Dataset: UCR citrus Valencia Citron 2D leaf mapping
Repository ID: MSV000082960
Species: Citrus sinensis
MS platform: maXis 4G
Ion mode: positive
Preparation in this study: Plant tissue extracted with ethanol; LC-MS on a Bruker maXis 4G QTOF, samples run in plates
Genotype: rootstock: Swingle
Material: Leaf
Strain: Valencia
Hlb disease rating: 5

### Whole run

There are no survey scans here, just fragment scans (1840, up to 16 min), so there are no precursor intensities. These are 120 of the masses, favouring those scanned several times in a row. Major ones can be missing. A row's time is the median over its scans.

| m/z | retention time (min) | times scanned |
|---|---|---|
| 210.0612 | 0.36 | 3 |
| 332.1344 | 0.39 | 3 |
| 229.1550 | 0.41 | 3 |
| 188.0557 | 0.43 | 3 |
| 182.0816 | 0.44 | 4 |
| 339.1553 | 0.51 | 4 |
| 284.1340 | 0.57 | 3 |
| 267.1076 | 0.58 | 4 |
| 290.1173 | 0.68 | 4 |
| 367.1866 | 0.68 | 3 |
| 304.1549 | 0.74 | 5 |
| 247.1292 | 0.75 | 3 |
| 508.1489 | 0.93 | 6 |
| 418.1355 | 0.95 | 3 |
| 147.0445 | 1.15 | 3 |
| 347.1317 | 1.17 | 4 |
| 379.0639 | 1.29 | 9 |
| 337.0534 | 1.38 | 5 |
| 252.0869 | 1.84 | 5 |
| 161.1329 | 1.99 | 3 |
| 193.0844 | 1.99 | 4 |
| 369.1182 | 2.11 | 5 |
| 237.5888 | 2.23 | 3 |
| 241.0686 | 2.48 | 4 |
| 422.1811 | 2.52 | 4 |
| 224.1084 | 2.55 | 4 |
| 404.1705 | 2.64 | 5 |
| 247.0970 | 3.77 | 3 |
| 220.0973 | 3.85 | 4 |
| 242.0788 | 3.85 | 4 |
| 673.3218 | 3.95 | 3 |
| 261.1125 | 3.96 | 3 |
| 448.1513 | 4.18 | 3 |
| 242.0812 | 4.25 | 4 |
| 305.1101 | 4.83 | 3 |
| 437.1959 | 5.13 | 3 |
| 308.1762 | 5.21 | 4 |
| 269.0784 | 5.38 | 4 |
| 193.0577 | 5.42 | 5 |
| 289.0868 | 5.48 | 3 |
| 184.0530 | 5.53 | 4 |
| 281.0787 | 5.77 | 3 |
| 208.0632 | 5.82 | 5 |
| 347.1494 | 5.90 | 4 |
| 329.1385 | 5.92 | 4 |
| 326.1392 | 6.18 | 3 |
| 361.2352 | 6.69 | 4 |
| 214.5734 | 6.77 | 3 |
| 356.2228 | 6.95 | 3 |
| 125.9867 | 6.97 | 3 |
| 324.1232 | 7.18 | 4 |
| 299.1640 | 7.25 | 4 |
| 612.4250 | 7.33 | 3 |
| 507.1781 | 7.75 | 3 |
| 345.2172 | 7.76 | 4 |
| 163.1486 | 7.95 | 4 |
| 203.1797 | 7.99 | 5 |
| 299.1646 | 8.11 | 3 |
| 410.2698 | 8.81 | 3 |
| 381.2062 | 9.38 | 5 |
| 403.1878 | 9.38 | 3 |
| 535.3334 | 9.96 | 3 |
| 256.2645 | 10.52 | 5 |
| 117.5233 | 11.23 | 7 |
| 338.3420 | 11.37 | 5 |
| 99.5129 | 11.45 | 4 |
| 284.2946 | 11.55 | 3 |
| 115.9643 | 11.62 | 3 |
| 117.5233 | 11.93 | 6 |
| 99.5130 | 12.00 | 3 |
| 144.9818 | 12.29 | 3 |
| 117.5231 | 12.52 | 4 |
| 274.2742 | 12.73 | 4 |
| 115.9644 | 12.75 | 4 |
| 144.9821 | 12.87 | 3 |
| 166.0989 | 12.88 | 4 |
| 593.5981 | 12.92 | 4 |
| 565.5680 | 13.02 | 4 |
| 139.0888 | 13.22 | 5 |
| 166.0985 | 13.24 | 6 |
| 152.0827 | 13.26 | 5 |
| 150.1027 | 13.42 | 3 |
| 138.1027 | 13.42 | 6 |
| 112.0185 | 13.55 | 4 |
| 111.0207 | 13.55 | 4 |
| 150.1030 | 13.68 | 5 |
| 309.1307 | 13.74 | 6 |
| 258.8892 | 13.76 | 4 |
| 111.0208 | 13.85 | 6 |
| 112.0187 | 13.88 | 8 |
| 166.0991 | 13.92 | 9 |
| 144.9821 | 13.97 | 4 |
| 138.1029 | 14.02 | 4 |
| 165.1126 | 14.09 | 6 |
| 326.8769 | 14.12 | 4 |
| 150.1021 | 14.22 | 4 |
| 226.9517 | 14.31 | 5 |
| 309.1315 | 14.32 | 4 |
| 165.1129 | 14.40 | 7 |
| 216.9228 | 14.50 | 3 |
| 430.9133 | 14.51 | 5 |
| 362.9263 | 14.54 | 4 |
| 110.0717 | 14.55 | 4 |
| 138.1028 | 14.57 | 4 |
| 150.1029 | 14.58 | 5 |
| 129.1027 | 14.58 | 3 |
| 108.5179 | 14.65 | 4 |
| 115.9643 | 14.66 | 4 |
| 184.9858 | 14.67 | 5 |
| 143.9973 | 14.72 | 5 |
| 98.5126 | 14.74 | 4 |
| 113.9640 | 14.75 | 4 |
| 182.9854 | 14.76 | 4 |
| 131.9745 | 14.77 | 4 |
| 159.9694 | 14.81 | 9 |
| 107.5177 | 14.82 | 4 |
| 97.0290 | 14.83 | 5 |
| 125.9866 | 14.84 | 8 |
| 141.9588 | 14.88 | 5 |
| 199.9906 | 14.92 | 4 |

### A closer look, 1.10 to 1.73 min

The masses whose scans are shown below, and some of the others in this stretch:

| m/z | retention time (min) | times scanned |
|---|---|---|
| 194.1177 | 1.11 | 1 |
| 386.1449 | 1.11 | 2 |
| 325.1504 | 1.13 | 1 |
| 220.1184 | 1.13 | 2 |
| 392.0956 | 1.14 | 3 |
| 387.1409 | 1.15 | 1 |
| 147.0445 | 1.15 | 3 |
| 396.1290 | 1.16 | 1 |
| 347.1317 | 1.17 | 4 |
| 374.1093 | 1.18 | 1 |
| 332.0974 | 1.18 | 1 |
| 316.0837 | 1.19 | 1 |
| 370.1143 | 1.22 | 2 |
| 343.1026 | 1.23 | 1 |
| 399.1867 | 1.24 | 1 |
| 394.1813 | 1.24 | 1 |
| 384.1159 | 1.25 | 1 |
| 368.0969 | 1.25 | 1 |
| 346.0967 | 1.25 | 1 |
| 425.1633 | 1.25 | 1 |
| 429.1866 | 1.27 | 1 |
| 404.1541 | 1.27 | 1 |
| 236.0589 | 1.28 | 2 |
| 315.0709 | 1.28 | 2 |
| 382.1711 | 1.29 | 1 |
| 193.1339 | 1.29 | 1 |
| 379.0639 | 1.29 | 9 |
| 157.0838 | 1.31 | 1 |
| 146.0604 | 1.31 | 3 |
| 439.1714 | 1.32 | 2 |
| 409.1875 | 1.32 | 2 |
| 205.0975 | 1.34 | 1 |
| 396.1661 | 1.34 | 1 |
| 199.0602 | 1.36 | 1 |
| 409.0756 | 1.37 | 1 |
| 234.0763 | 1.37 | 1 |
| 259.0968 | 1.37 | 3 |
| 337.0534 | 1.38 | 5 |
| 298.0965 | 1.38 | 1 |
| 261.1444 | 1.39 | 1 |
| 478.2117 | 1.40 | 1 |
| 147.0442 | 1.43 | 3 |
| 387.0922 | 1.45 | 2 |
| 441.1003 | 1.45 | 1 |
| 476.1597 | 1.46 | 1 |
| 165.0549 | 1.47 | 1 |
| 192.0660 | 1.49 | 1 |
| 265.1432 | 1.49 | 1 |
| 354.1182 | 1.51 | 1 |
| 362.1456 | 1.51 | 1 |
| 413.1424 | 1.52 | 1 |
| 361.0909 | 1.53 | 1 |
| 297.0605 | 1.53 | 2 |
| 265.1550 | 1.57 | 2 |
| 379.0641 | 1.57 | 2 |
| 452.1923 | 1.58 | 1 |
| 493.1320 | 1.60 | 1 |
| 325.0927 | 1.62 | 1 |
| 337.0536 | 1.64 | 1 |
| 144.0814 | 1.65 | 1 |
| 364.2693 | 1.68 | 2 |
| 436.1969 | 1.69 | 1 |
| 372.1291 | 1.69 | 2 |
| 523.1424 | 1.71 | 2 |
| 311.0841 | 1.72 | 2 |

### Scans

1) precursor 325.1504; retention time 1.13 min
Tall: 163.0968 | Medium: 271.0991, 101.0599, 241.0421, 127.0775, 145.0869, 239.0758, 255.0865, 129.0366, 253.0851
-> Best ion formula, uncertain: C13H25O9+. A better scan would help confirm this. Much of the strong signal is not assigned to this ion.

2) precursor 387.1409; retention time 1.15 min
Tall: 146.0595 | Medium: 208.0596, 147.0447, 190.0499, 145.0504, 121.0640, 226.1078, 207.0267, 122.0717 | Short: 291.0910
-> Ion C16H23N2O9+, likely [M+NH4]+ of C16H19NO9; structure open. A better scan would help confirm this. (p = 0.71).
Assigned peaks:
m/z 121.0640 C8H9O+
m/z 145.0504 C6H9O4+
m/z 146.0595 C9H8NO+
m/z 147.0447 C9H7O2+
m/z 190.0499 C10H8NO3+ (loss of C6H15NO6)
m/z 226.1078 C11H16NO4+ (loss of C5H7NO5)
Chance of each structure for C16H19NO9 [M+NH4]+:
O=C(O)CC1(OC2OC(CO)C(O)C(O)C2O)C(=O)Nc2ccccc21 18%
O=C(O)CC1(O)C(=O)N(C2OC(CO)C(O)C(O)C2O)c2ccccc21 11%
O=C(O)C1=CC(O)c2cccc(OC3OC(CO)C(O)C(O)C3O)c2N1 5%
other 66%

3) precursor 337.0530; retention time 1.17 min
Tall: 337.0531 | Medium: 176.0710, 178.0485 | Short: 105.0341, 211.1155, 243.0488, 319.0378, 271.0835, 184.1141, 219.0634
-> Unassigned.

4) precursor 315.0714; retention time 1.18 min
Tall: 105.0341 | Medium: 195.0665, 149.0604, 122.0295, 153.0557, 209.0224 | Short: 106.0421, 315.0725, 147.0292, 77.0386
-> [M+H]+ of C13H14O9; best candidate, uncertain: 2-benzoyloxy-3,4,5-trihydroxyhexanedioic acid, O=C(OC(C(=O)O)C(O)C(O)C(O)C(=O)O)c1ccccc1. A better scan would help confirm this. (p = 0.59).
Assigned peaks:
m/z 77.0386 C6H5+
m/z 105.0341 C7H5O+
m/z 147.0292 C5H7O5+ (loss of C8H8O4)
m/z 149.0604 C9H9O2+ (loss of C4H6O7)
m/z 153.0557 C8H9O3+ (loss of C5H6O6)
m/z 315.0725 C13H15O9+ (precursor)
Chance of each structure for C13H14O9 [M+H]+:
2-benzoyloxy-3,4,5-trihydroxyhexanedioic acid, O=C(OC(C(=O)O)C(O)C(O)C(O)C(=O)O)c1ccccc1 59%
other 41%

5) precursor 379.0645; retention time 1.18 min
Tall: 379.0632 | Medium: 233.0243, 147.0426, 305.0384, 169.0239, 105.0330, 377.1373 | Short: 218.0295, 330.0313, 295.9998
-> Best ion formula, uncertain: C15H16NaO10+. A better scan would help confirm this.

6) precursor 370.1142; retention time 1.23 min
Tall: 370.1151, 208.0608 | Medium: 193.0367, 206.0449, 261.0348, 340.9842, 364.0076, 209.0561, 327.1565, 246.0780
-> Mass differences fit C6H10O5 to 208.0608.

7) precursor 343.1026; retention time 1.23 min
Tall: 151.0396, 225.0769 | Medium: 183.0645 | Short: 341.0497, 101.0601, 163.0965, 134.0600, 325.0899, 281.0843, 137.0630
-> Ion C15H19O9+, likely [M+H]+ of C15H18O9; structure open. (p = 0.76).
Assigned peaks:
m/z 101.0601 C5H9O2+
m/z 151.0396 C8H7O3+ (loss of C7H12O6)
m/z 163.0965 C7H15O4+ (loss of C8H4O5)
m/z 183.0645 C9H11O4+ (loss of C6H8O5)
m/z 225.0769 C11H13O5+ (loss of C4H6O4)

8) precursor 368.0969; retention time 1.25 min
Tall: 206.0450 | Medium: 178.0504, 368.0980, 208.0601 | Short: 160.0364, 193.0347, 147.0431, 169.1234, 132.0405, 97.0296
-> Ion C16H18NO9+, likely [M+H]+ of C16H17NO9; structure open. (p = 0.92).
Assigned peaks:
m/z 178.0504 C9H8NO3+ (loss of C7H10O6)
m/z 193.0347 C6H9O7+ (loss of C10H9NO2)
m/z 206.0450 C10H8NO4+ (loss of C6H10O5)
m/z 208.0601 C10H10NO4+ (loss of C6H8O5)
m/z 368.0980 C16H18NO9+ (precursor)
Chance of each structure for C16H17NO9 [M+H]+:
Xanthurenate-8-O-glucoside, O=C(O)c1cc(O)c2cccc(OC3OC(CO)C(O)C(O)C3O)c2n1 15%
other 85%

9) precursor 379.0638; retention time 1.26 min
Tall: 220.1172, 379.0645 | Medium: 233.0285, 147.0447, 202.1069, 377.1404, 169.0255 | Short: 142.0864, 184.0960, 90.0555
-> Composition C15H16NaO10+; not identified further. Much of the strong signal is not assigned to this ion.

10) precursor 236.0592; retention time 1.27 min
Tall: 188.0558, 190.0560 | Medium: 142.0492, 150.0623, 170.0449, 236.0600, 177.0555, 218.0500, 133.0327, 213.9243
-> Ion C8H14NO5S+, likely [M+H]+ of C8H13NO5S; structure open. (p = 0.84).
Assigned peaks:
m/z 133.0327 C5H9O2S+ (loss of C3H5NO3)
m/z 142.0492 C6H8NO3+ (loss of C2H6O2S)
m/z 170.0449 C7H8NO4+
m/z 188.0558 C7H10NO5+ (loss of CH4S)
m/z 236.0600 C8H14NO5S+ (precursor)

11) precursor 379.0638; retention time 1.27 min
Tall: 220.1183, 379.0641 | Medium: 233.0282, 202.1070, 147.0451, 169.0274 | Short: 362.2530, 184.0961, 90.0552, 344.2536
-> Composition C15H16NaO10+; not identified further.

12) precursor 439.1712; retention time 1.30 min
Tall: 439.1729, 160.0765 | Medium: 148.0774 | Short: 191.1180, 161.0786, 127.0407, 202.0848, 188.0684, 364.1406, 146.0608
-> Ion C20H27N2O9+, likely [M+H]+ of C20H26N2O9; structure open. (p = 0.96).
Assigned peaks:
m/z 146.0608 C9H8NO+
m/z 160.0765 C10H10NO+
m/z 191.1180 C11H15N2O+
m/z 364.1406 C18H22NO7+ (loss of C2H5NO2)
m/z 439.1729 C20H27N2O9+ (precursor)
Chance of each structure for C20H26N2O9 [M+H]+:
CNCCc1c[nH]c2ccc(OC3OC(COC(=O)CC(=O)O)C(O)C(O)C3O)cc12 (in silico) 18%
other 82%

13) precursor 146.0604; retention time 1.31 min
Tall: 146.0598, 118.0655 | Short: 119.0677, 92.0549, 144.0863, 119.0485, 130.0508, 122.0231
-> Composition C9H8NO+; not identified further. A better scan would help confirm this. (p = 0.96).
Assigned peaks:
m/z 118.0655 C8H8N+ (loss of CO)
m/z 146.0598 C9H8NO+ (precursor)

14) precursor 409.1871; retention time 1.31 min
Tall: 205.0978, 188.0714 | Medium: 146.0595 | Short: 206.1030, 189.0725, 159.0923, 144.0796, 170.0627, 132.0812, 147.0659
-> Composition C22H25N4O4+; not identified further. (p = 0.99).
Assigned peaks:
m/z 146.0595 C9H8NO+
m/z 159.0923 C10H11N2+
m/z 188.0714 C11H10NO2+
m/z 205.0978 C11H13N2O2+

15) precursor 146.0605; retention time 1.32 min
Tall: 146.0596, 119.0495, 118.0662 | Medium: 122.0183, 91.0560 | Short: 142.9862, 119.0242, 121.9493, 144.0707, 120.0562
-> Best ion formula, uncertain: C9H8NO+. A better scan would help confirm this. (p = 0.88).
Assigned peaks:
m/z 118.0662 C8H8N+ (loss of CO)
m/z 119.0495 C8H7O+ (loss of HCN)
m/z 146.0596 C9H8NO+ (precursor)

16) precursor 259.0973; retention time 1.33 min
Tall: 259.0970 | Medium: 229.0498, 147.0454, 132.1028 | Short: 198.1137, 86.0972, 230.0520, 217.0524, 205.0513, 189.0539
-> Unassigned.

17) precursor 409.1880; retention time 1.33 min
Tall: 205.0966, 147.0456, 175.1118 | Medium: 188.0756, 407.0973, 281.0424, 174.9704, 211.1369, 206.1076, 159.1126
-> Composition C22H25N4O4+; not identified further. A better scan would help confirm this.

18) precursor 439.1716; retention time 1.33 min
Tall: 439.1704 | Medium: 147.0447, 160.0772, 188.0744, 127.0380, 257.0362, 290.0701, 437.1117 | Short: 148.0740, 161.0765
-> Composition C20H27N2O9+; not identified further. A better scan would help confirm this.

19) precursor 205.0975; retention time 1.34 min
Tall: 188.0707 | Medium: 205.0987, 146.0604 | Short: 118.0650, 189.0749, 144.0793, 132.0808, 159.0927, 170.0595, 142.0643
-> [M+H]+, C11H12N2O2, NC(Cc1c[nH]c2ccccc12)C(=O)O, Tryptophan [level 2] Ambiguous: O=C(O)CNCc1c[nH]c2ccccc12 fits too.
Assigned peaks:
m/z 118.0650 C8H8N+ (loss of C3H5NO2)
m/z 132.0808 C9H10N+ (loss of C2H3NO2)
m/z 142.0643 C10H8N+ (loss of CH5NO2)
m/z 146.0604 C9H8NO+ (loss of C2H5NO)
m/z 159.0927 C10H11N2+ (loss of CH2O2)
m/z 170.0595 C11H8NO+ (loss of H2O + NH3)
m/z 188.0707 C11H10NO2+ (loss of NH3)
m/z 205.0987 C11H13N2O2+ (precursor)

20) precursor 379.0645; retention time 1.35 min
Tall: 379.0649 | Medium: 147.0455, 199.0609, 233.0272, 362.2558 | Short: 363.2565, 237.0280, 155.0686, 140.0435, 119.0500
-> Best ion formula, uncertain: C15H16NaO10+. A better scan would help confirm this.

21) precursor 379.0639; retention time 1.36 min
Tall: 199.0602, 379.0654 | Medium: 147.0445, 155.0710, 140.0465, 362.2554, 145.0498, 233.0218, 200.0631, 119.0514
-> Ion C15H16NaO10+, likely [M+Na]+ of C15H16O10; structure open. A better scan would help confirm this. (p = 0.78).
Assigned peaks:
m/z 140.0465 C7H8O3+•
m/z 145.0498 C6H9O4+
m/z 147.0445 C9H7O2+
m/z 155.0710 C8H11O3+
m/z 199.0602 C9H11O5+ (loss of C6H5NaO5)
m/z 379.0654 C15H16NaO10+ (precursor)
Chance of each structure for C15H16O10 [M+Na]+:
Coumaroyl + C6H9O8, O=C(C=Cc1ccc(O)cc1)OC(C(=O)O)C(O)C(O)C(O)C(=O)O 17%
other 83%

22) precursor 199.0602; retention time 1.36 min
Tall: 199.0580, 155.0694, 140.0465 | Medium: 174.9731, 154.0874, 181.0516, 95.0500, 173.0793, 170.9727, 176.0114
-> Mass differences fit CO2 to 155.0694.

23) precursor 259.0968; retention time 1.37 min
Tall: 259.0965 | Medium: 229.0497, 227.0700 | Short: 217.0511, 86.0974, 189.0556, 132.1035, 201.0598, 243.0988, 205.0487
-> Mass differences fit CH4O to 227.0700, C3H6 to 217.0511.

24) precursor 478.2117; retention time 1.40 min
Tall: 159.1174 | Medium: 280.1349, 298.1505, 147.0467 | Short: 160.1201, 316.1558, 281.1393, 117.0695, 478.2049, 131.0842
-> Small ions: 159.1174 C12H15+, 117.0695 C9H9+.

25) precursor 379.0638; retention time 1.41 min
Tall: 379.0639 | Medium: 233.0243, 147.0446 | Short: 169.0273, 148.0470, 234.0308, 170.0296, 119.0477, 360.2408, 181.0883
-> Best ion formula, uncertain: C15H16NaO10+. A better scan would help confirm this.

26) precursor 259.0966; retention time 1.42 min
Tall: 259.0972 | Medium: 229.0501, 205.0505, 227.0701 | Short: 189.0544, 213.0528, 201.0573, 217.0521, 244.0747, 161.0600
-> Mass differences fit CH4O to 227.0701.

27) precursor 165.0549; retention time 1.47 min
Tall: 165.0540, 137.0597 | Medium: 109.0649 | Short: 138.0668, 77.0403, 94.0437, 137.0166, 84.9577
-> Composition C9H9O3+; not identified further. (p = 1.00).
Assigned peaks:
m/z 109.0649 C7H9O+ (loss of C2O2)
m/z 137.0597 C8H9O2+ (loss of CO)
m/z 165.0540 C9H9O3+ (precursor)

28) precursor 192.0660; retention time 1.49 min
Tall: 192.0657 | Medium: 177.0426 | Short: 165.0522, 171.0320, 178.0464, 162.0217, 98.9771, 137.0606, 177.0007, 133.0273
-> Best ion formula, uncertain: C10H10NO3+. A better scan would help confirm this. (p = 0.80).
Assigned peaks:
m/z 137.0606 C8H9O2+ (loss of C2HNO)
m/z 177.0426 C9H7NO3+•
m/z 192.0657 C10H10NO3+ (precursor)

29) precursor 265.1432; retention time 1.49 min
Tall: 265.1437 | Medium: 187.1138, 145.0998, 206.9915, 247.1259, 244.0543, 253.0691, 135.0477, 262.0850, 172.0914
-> Best ion formula, uncertain: C15H21O4+. A better scan would help confirm this. Much of the strong signal is not assigned to this ion.

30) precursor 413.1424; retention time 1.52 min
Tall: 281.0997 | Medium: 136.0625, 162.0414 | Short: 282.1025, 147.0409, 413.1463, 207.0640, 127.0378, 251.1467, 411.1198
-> C15H20N6O8, [M+H]+: N6-Threonylcarbamoyladenosine or an isomer (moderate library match). CC(O)C(NC(=O)Nc1ncnc2c1ncn2C1OC(CO)C(O)C1O)C(=O)O.
Assigned peaks:
m/z 136.0625 C5H6N5+
m/z 162.0414 C6H4N5O+
m/z 281.0997 C10H13N6O4+ (loss of C5H8O4)
m/z 413.1463 C15H21N6O8+ (precursor)

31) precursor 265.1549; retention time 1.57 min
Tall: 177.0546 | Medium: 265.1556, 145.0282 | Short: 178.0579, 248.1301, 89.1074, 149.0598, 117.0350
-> Level 2: Feruloylputrescine | C14H20N2O3 | [M+H]+ | COc1cc(C=CC(=O)NCCCCN)ccc1O.
Assigned peaks:
m/z 89.1074 C4H13N2+ (loss of C10H8O3)
m/z 145.0282 C9H5O2+
m/z 149.0598 C9H9O2+ (loss of C5H12N2O)
m/z 177.0546 C10H9O3+ feruloyl acylium
m/z 265.1556 C14H21N2O3+ (precursor)

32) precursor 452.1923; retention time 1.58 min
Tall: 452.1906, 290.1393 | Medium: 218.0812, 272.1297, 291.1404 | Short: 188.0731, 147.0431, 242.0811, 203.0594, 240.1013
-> Ion C22H30NO9+, likely [M+H]+ of C22H29NO9; structure open. (p = 0.93).
Assigned peaks:
m/z 218.0812 C12H12NO3+
m/z 240.1013 C15H14NO2+
m/z 242.0811 C14H12NO3+
m/z 290.1393 C16H20NO4+ (loss of C6H10O5)
m/z 452.1906 C22H30NO9+ (precursor)

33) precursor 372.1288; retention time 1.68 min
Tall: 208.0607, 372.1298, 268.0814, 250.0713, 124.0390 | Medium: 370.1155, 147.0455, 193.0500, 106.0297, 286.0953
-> Ion C16H22NO9+, likely [M+H]+ of C16H21NO9; structure open. (p = 0.94).
Assigned peaks:
m/z 106.0297 C6H4NO+
m/z 124.0390 C6H6NO2+
m/z 193.0500 C10H9O4+ (loss of C6H13NO5)
m/z 208.0607 C10H10NO4+ (loss of C6H12O5)
m/z 250.0713 C12H12NO5+ (loss of C4H10O4)
m/z 268.0814 C12H14NO6+ (loss of C4H8O3)
m/z 372.1298 C16H22NO9+ (precursor)
Chance of each structure for C16H21NO9 [M+H]+:
CC(C)(OC1OC(COC(=O)c2cccnc2)C(O)C(O)C1O)C(=O)O (in silico) 13%
other 87%

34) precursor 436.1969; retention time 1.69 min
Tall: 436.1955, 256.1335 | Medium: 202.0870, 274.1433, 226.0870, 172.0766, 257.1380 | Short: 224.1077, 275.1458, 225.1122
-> Ion C22H30NO8+, likely [M+H]+ of C22H29NO8; structure open. (p = 0.94). Likely class: Quinolines and derivatives.
Assigned peaks:
m/z 172.0766 C11H10NO+
m/z 202.0870 C12H12NO2+
m/z 224.1077 C15H14NO+
m/z 225.1122 C12H17O4+
m/z 226.0870 C14H12NO2+
m/z 256.1335 C16H18NO2+ (loss of C6H12O6)
m/z 274.1433 C16H20NO3+ (loss of C6H10O5)
m/z 436.1955 C22H30NO8+ (precursor)

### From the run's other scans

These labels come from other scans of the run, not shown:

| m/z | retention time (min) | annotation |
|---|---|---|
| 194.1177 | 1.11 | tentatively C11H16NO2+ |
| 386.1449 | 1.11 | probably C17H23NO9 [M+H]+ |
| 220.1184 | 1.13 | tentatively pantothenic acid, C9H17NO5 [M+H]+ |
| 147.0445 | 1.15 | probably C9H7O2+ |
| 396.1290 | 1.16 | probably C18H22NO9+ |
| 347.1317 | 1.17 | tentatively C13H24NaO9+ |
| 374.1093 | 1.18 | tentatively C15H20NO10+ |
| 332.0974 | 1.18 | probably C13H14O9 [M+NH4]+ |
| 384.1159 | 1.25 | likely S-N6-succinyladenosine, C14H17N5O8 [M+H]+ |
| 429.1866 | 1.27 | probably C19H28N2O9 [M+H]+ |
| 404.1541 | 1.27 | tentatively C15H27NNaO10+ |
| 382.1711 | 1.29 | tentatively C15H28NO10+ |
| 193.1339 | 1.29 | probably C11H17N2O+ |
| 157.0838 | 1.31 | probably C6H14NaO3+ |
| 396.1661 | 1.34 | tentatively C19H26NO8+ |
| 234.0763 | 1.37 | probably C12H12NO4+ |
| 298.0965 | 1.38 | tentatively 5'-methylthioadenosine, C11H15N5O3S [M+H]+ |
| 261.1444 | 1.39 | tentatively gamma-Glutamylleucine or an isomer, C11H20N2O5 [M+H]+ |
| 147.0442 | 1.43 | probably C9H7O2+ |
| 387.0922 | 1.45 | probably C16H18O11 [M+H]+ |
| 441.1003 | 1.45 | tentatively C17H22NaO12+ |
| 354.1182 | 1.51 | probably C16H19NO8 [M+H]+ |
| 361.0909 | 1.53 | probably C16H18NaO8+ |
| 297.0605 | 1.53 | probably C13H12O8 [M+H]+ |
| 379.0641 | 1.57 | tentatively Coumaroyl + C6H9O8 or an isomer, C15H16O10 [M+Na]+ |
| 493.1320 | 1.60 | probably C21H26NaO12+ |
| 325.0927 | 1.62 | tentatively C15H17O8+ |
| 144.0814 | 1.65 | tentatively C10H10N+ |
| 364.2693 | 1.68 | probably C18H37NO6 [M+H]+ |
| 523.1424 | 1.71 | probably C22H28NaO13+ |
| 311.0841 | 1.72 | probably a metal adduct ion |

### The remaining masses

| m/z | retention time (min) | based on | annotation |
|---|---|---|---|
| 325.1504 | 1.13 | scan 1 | tentatively C13H25O9+ (the spectrum may be mixed) |
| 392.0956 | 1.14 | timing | probably [M+Na]+ of the molecule that gives 387.1409 (C16H19NO9) |
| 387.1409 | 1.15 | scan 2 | probably C16H19NO9 [M+NH4]+ |
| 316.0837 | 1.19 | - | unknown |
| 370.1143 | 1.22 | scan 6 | unknown |
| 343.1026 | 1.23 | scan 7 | probably C15H18O9 [M+H]+ |
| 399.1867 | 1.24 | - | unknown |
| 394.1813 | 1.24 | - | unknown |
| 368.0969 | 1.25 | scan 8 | probably C16H17NO9 [M+H]+ |
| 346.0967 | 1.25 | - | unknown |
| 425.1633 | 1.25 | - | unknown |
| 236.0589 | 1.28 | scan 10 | probably C8H13NO5S [M+H]+ |
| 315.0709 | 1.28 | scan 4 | tentatively 2-benzoyloxy-3,4,5-trihydroxyhexanedioic acid, C13H14O9 [M+H]+ |
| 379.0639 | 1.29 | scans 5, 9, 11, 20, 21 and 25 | probably C15H16O10 [M+Na]+ |
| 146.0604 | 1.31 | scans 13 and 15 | probably C9H8NO+ |
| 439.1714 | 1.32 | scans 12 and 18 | probably C20H26N2O9 [M+H]+ |
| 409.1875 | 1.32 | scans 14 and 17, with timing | probably [2M+H]+ of the molecule that gives 205.0975 (putatively Tryptophan or an isomer) |
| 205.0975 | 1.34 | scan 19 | putatively Tryptophan or an isomer, C11H12N2O2 [M+H]+ |
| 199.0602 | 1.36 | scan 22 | unknown |
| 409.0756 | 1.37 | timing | probably [M+Na]+ of the molecule that gives 387.0922 (C16H18O11) |
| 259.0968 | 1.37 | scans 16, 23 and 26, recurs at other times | unknown (perhaps background, or a peak's tail) |
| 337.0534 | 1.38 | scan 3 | unknown |
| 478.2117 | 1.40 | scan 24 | unknown |
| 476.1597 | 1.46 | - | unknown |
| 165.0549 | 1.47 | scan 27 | C9H9O3+ |
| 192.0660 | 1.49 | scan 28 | tentatively C10H10NO3+ |
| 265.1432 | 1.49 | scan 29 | tentatively C15H21O4+ (the spectrum may be mixed) |
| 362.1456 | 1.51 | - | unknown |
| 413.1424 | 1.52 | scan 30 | tentatively N6-Threonylcarbamoyladenosine or an isomer, C15H20N6O8 [M+H]+ |
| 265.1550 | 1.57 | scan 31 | putatively Feruloylputrescine, C14H20N2O3 [M+H]+ |
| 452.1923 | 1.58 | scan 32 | probably C22H29NO9 [M+H]+ |
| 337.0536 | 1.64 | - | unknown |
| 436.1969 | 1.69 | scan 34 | probably C22H29NO8 [M+H]+ |
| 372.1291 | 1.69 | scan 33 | probably C16H21NO9 [M+H]+ |

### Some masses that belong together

- At 1.15 min, 2 masses probably come from one molecule, C16H19NO9: 387.1409 [M+NH4]+ and 392.0956 [M+Na]+.
- At 1.34 min, 2 masses probably come from one molecule, putatively Tryptophan or an isomer (C11H12N2O2): 205.0975 [M+H]+ and 409.1875 [2M+H]+.
- At 1.45 min, 2 masses probably come from one molecule, C16H18O11: 387.0922 [M+H]+ and 409.0756 [M+Na]+.